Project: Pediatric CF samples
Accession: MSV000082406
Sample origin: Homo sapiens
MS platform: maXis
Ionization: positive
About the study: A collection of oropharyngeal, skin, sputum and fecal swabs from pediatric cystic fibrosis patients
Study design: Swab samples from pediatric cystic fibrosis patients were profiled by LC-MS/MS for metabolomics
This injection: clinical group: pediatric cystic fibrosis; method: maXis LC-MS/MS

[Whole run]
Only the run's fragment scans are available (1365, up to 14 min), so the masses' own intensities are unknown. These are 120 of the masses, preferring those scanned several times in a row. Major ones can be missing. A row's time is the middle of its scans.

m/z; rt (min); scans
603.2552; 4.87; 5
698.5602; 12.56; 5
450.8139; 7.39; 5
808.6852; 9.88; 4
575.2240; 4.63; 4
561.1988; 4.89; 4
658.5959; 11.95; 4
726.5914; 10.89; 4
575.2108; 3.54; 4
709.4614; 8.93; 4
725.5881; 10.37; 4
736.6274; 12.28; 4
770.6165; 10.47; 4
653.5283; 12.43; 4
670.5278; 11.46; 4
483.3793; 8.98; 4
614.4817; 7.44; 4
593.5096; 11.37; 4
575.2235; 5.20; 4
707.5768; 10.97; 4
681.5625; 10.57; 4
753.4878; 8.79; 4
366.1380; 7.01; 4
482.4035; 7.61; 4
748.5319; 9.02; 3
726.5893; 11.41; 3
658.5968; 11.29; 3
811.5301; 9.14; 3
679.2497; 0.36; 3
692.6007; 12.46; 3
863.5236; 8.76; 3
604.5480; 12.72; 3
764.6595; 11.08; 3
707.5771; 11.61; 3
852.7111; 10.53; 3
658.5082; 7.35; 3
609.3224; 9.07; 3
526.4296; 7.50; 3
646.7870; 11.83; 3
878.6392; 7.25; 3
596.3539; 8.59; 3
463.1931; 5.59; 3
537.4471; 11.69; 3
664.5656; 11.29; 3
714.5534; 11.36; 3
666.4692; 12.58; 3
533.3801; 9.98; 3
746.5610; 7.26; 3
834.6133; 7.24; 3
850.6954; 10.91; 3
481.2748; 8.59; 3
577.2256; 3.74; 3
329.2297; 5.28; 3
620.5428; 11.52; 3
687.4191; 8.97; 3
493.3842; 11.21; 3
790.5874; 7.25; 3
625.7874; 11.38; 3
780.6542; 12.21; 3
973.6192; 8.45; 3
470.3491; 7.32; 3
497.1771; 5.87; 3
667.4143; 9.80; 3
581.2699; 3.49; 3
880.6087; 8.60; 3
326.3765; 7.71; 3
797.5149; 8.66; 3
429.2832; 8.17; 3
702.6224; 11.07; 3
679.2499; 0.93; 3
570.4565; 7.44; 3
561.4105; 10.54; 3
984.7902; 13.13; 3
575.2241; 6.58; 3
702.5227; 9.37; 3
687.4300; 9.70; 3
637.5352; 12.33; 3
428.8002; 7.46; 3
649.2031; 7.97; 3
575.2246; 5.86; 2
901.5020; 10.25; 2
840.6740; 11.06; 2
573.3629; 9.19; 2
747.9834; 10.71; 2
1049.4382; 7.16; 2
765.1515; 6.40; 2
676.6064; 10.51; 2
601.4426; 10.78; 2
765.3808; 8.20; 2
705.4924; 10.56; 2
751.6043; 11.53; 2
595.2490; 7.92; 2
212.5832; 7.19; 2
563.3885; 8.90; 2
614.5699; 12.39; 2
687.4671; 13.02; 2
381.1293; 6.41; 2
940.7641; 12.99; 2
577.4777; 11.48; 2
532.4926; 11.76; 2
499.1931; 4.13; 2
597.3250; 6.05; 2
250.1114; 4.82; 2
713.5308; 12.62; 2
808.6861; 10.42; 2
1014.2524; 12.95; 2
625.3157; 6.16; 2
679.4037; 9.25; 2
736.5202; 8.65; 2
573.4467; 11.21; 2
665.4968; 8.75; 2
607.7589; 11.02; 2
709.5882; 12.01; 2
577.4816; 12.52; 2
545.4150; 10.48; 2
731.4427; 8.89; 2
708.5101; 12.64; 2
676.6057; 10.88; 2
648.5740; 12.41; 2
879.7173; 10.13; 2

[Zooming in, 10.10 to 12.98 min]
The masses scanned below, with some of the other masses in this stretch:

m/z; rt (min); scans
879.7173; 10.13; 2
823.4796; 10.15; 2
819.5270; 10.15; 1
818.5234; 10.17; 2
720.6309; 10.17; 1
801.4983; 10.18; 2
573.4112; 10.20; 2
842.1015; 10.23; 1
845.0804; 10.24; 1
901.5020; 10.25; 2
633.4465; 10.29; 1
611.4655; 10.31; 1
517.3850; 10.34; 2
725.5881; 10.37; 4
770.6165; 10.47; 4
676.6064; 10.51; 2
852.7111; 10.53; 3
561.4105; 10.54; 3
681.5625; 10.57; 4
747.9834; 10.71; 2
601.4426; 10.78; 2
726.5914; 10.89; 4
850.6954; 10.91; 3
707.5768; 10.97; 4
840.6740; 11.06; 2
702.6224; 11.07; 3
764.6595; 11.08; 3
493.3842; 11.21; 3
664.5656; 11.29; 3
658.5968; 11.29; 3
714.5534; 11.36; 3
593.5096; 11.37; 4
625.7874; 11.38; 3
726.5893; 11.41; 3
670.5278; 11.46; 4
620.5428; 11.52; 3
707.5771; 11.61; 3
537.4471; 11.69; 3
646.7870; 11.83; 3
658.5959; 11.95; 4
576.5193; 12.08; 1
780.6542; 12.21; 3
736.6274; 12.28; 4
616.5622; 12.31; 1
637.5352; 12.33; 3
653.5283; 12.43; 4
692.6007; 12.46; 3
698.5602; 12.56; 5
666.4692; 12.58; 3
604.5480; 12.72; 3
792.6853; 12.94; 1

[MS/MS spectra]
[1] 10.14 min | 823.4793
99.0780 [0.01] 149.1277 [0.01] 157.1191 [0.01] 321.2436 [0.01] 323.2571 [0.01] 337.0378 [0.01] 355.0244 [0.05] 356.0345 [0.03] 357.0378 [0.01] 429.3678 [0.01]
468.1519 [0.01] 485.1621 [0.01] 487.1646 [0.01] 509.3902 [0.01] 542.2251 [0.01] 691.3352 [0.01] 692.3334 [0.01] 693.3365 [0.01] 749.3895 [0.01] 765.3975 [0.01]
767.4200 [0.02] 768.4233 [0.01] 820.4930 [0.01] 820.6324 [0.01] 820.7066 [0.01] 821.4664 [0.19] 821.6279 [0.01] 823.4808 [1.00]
Tentative composition C42H72NaO14+. A better scan would help confirm this.

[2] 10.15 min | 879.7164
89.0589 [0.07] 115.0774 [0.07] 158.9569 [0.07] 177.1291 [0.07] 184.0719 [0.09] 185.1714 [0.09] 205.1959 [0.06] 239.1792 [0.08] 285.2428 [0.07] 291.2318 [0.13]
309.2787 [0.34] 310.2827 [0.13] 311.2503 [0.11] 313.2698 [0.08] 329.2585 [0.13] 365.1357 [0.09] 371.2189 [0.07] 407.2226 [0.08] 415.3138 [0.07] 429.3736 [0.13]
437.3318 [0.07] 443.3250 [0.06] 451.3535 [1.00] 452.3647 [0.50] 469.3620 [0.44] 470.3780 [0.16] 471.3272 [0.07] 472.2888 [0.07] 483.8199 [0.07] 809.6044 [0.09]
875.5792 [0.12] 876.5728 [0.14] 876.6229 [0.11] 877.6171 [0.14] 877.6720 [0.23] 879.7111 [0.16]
Tentative composition C58H96NaO4+. A better scan would help confirm this.
Peaks:
m/z 239.1792 C18H23+
m/z 285.2428 C17H33O3+
m/z 291.2318 C19H31O2+
m/z 309.2787 C20H37O2+
m/z 407.2226 C26H31O4+
m/z 429.3736 C29H49O2+
m/z 443.3250 C30H44NaO+
m/z 452.3647 C31H48O2+•
m/z 469.3620 C29H50NaO3+
m/z 879.7111 precursor

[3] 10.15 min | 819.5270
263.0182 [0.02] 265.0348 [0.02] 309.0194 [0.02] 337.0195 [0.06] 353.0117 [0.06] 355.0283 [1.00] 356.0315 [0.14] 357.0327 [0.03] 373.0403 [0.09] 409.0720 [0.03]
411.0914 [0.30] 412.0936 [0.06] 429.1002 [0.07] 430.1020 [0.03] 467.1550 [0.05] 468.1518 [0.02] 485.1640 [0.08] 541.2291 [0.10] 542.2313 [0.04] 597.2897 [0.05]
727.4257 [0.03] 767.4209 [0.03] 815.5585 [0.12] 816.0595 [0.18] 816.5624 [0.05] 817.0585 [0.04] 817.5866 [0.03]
Tentative composition C42H76NO14+. What was isolated is the M+1 isotope of that ion.

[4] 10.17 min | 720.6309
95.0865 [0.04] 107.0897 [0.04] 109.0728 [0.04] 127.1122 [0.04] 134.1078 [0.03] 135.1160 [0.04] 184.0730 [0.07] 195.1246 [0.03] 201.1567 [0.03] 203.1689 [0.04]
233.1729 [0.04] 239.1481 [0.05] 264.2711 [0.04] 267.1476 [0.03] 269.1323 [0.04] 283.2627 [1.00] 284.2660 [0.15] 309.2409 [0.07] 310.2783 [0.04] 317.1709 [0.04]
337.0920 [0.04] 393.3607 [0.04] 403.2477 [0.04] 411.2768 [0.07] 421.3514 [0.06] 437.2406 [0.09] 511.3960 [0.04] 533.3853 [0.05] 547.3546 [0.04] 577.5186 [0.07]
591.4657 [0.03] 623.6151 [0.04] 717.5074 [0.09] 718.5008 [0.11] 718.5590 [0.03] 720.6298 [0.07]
[M+NH4]+ of C41H82O8; a weak lead is CCCCCCCCCCCCCCCC(=O)OCCOCCOCCOCCOCCOCCOCCCCCCCCCCCCC or something close to it. A better scan would help confirm this.
Peaks:
m/z 127.1122 C8H15O+
m/z 239.1481 C10H23O6+
m/z 283.2627 C18H35O2+
m/z 309.2409 C19H33O3+
m/z 421.3514 C23H49O6+
m/z 720.6298 precursor

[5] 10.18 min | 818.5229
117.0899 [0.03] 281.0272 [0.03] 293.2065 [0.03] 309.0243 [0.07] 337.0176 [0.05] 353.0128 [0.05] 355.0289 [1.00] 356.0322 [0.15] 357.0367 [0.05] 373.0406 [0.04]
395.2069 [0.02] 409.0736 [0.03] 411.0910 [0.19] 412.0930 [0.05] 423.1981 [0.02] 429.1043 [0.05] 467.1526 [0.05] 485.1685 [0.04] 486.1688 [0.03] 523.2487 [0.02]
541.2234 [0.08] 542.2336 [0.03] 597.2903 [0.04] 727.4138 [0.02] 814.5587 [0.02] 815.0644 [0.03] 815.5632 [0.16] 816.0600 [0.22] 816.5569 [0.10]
Tentative composition C42H76NO14+. Another ion of the same compound would help confirm this.
Peaks:
m/z 309.0243 C13H9O9+
m/z 337.0176 C14H9O10+
m/z 353.0128 C14H9O11+
m/z 355.0289 C14H11O11+
m/z 373.0406 C14H13O12+
m/z 411.0910 C18H19O11+

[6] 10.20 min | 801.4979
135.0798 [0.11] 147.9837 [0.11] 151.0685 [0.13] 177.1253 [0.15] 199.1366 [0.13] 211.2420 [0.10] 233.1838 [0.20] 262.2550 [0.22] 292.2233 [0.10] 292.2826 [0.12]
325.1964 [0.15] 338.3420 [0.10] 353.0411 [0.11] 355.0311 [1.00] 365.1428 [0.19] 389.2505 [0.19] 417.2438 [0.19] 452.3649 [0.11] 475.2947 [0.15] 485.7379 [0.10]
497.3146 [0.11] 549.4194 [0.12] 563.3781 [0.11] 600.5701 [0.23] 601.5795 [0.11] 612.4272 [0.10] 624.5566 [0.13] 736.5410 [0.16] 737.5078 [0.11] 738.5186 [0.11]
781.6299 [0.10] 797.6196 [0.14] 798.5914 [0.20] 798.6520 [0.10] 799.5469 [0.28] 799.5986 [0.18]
Tentative composition C42H73O14+. A better scan would help confirm this.

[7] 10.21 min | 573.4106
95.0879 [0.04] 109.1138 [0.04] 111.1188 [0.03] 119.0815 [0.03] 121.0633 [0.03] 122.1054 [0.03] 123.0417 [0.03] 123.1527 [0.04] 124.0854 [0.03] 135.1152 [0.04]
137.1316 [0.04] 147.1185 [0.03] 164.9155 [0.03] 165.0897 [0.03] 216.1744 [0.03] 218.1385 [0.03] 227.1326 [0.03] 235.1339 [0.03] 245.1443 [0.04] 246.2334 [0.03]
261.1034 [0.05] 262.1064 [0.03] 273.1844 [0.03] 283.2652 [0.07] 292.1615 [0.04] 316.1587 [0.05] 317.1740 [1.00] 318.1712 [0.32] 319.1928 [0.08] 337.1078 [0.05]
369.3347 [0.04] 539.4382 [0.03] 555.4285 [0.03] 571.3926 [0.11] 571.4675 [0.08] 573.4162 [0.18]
Tentative composition C33H58NaO6+. A better scan would help confirm this.

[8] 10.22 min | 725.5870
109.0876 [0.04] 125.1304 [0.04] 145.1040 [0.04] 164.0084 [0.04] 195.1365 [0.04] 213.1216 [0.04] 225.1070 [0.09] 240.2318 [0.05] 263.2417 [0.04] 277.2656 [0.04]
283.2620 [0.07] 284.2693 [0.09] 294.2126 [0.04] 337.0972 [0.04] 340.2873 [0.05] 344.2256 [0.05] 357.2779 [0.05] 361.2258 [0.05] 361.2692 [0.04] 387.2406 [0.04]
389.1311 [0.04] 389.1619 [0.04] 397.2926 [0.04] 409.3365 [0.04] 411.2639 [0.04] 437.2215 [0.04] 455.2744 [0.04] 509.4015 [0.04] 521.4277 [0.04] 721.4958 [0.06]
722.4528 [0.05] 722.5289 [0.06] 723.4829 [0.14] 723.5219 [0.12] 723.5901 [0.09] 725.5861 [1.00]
Tentative composition C41H82NaO8+. Another ion of the same compound would help confirm this.

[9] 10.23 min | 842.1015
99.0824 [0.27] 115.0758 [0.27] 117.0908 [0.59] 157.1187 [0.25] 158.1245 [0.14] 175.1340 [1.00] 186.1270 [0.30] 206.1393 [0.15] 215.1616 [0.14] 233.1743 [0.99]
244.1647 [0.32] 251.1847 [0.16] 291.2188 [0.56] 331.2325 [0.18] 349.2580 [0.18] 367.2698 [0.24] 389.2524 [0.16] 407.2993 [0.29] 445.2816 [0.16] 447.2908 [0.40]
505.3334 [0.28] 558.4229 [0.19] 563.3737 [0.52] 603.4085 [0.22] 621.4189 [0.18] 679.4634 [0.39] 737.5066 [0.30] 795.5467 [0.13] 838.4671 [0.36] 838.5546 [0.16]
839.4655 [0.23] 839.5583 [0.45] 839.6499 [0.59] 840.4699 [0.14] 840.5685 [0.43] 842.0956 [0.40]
Fragments with one fitting formula: 117.0908 C6H13O2+, 115.0758 C6H11O2+.

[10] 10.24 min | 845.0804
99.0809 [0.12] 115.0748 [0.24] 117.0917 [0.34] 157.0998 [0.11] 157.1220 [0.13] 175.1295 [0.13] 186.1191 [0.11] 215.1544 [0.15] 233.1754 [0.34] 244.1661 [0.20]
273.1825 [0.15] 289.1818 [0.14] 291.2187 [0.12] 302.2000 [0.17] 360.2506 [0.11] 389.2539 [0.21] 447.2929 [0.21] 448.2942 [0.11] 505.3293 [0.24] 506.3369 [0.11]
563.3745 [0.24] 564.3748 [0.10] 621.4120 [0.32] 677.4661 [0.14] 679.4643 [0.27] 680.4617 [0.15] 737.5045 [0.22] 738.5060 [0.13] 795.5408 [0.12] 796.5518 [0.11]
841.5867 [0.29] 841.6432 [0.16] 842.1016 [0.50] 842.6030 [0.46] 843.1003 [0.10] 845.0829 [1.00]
Fragments with one fitting formula: 157.1220 C9H17O2+, 99.0809 C6H11O+.

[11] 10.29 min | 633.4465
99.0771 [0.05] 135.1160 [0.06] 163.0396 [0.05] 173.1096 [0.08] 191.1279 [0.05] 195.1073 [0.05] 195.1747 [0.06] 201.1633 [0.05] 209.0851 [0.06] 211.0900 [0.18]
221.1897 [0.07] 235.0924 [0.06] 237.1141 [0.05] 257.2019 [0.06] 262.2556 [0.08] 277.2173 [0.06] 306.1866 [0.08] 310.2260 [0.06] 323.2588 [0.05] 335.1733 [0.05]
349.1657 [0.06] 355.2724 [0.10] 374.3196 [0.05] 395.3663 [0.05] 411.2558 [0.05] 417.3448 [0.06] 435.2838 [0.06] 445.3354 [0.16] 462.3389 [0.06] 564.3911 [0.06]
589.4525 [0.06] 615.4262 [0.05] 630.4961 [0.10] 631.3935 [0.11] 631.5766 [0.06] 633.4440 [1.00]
Tentative composition C39H62NaO5+. Another ion of the same compound would help confirm this.

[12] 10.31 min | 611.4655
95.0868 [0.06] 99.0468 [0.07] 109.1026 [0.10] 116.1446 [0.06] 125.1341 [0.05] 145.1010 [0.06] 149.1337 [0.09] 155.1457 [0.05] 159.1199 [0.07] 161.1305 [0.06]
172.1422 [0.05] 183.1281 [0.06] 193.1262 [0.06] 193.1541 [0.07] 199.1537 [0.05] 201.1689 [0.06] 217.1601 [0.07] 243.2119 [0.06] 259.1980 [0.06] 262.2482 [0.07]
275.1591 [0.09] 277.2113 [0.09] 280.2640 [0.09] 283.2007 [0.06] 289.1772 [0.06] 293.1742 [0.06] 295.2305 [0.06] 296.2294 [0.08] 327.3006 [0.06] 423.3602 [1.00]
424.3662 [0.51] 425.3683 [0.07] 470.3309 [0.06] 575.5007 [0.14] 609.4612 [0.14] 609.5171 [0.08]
Tentative composition C39H63O5+. A better scan would help confirm this.
Peaks:
m/z 145.1010 C11H13+
m/z 293.1742 C17H25O4+
m/z 423.3602 C30H47O+

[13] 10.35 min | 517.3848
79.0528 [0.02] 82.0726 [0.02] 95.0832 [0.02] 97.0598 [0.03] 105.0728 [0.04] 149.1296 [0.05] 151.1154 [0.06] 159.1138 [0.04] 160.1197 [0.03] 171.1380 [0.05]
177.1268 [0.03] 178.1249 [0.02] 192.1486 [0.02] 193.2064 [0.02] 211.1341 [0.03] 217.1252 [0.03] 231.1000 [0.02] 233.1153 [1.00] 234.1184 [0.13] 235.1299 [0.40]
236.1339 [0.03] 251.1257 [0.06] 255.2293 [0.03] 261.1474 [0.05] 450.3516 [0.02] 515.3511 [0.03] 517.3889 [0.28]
Tentative composition C30H54NaO5+. Another ion of the same compound would help confirm this.
Peaks:
m/z 171.1380 C10H19O2+
m/z 235.1299 C12H20NaO3+
m/z 251.1257 C12H20NaO4+
m/z 261.1474 C16H21O3+
m/z 517.3889 precursor

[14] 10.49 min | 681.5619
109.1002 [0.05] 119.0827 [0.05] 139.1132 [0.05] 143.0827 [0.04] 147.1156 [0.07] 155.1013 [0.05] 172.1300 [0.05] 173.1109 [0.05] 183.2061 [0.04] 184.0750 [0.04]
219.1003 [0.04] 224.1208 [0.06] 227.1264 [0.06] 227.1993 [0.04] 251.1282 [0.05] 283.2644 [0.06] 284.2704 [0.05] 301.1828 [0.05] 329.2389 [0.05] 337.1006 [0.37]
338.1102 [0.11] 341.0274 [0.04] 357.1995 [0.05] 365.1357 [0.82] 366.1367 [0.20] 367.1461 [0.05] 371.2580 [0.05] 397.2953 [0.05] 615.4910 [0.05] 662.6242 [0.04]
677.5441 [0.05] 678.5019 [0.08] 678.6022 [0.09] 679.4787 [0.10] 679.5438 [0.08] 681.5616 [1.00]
Fragments with one fitting formula: 147.1156 C11H15+, 109.1002 C8H13+.

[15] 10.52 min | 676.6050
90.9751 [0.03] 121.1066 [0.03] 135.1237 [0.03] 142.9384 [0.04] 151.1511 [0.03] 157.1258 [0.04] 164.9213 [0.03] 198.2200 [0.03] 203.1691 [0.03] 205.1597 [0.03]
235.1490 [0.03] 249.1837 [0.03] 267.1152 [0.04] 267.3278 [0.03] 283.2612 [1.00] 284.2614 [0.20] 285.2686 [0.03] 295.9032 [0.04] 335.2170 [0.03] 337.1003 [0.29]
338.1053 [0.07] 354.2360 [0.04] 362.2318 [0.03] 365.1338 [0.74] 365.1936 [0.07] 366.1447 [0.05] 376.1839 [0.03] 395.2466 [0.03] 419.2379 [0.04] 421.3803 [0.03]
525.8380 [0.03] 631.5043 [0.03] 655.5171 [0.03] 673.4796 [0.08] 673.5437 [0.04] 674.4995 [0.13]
[M+NH4]+ of C39H78O7; a weak lead is CCCCCCCCCCCCCCCC(=O)OCCOCCOCCOCCOCCOCCCCCCCCCCCCC or something close to it.

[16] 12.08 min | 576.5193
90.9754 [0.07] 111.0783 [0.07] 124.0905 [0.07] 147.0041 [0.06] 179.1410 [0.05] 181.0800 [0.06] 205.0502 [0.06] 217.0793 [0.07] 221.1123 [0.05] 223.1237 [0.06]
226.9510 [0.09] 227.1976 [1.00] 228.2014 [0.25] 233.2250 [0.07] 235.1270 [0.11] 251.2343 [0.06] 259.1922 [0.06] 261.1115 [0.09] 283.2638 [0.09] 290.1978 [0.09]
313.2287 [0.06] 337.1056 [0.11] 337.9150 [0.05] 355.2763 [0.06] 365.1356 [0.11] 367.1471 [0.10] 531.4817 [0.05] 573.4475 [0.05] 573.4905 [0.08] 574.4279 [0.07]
Tentative composition C33H70NO6+. A better scan would help confirm this. Some main peaks are unassigned, so the spectrum may be mixed.

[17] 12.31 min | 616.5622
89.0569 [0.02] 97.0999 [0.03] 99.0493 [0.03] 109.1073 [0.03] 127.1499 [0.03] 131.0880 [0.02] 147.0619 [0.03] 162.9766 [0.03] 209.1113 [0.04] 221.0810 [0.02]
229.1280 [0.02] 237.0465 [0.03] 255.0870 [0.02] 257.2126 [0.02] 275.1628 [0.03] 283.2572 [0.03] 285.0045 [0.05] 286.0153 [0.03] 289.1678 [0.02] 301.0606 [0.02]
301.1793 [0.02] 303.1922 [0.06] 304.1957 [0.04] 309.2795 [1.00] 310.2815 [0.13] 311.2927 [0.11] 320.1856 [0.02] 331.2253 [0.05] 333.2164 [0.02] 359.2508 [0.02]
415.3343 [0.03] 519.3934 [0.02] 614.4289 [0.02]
Formula candidates: C40H74NO3+ 0.20.

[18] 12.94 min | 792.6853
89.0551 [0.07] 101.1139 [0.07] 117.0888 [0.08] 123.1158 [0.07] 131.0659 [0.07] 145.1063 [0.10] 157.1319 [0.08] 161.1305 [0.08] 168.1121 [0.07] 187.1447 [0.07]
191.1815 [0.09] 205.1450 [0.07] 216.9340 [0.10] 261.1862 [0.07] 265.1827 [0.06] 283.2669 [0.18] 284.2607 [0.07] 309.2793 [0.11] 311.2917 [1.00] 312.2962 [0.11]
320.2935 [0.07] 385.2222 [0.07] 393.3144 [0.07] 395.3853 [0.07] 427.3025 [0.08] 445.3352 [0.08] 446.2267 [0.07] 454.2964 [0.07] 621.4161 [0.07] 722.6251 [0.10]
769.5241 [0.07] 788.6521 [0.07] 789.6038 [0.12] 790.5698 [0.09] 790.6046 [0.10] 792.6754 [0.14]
Fragments with one fitting formula: 168.1121 C8H14N3O+, 123.1158 C9H15+.

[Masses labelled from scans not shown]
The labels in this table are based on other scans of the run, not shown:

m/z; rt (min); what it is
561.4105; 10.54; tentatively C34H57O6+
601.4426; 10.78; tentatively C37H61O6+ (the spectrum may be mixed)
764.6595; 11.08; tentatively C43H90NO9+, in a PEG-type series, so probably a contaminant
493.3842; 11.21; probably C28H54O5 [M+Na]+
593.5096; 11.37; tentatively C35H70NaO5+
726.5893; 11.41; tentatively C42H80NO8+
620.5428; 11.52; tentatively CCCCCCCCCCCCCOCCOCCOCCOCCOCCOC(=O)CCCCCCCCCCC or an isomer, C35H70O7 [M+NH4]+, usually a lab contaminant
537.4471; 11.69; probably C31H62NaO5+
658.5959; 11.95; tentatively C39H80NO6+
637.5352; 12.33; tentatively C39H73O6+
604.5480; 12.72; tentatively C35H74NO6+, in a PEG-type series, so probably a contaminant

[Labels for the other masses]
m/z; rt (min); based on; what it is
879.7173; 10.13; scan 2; tentatively C58H96NaO4+
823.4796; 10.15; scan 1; tentatively C42H72NaO14+
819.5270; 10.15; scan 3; perhaps an isotope peak of C42H76NO14+
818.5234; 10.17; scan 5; tentatively C42H76NO14+
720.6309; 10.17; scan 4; tentatively CCCCCCCCCCCCCCCC(=O)OCCOCCOCCOCCOCCOCCOCCCCCCCCCCCCC or an isomer, C41H82O8 [M+NH4]+, usually a lab contaminant
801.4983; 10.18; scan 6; tentatively C42H73O14+
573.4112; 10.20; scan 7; tentatively C33H58NaO6+
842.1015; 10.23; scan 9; unlabelled
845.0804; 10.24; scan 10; unlabelled
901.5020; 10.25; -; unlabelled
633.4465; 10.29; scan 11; tentatively C39H62NaO5+
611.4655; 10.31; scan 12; tentatively C39H63O5+
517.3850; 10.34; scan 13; tentatively C30H54NaO5+
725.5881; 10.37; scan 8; tentatively C41H82NaO8+
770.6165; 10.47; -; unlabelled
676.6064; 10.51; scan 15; tentatively CCCCCCCCCCCCCCCC(=O)OCCOCCOCCOCCOCCOCCCCCCCCCCCCC or an isomer, C39H78O7 [M+NH4]+, usually a lab contaminant
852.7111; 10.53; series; likely an ethoxylated polymer, in a series 44.026 Da apart in neutral mass
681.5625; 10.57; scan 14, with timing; probably [M+Na]+ of the molecule that gives 676.6064 (C39H78O7), usually a lab contaminant
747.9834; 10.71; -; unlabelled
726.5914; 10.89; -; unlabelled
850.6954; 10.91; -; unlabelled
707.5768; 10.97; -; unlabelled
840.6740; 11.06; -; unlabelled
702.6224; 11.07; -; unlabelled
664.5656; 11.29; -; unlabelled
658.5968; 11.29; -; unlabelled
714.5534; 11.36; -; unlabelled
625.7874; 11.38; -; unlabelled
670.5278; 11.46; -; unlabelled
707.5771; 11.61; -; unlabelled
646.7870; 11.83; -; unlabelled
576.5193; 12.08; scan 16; tentatively C33H70NO6+ (the spectrum may be mixed)
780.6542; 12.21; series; likely an ethoxylated polymer, in a series 44.026 Da apart in neutral mass
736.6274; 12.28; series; likely an ethoxylated polymer, in a series 44.026 Da apart in neutral mass
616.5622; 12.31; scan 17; unlabelled
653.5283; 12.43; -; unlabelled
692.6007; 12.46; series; likely an ethoxylated polymer, in a series 44.026 Da apart in neutral mass
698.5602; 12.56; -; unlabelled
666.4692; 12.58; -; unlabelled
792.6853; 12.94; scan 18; unlabelled

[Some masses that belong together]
- At 10.51 min, 2 masses probably come from one molecule, tentatively CCCCCCCCCCCCCCCC(=O)OCCOCCOCCOCCOCCOCCCCCCCCCCCCC or an isomer (C39H78O7), usually a lab contaminant: 676.6064 [M+NH4]+ and 681.5625 [M+Na]+.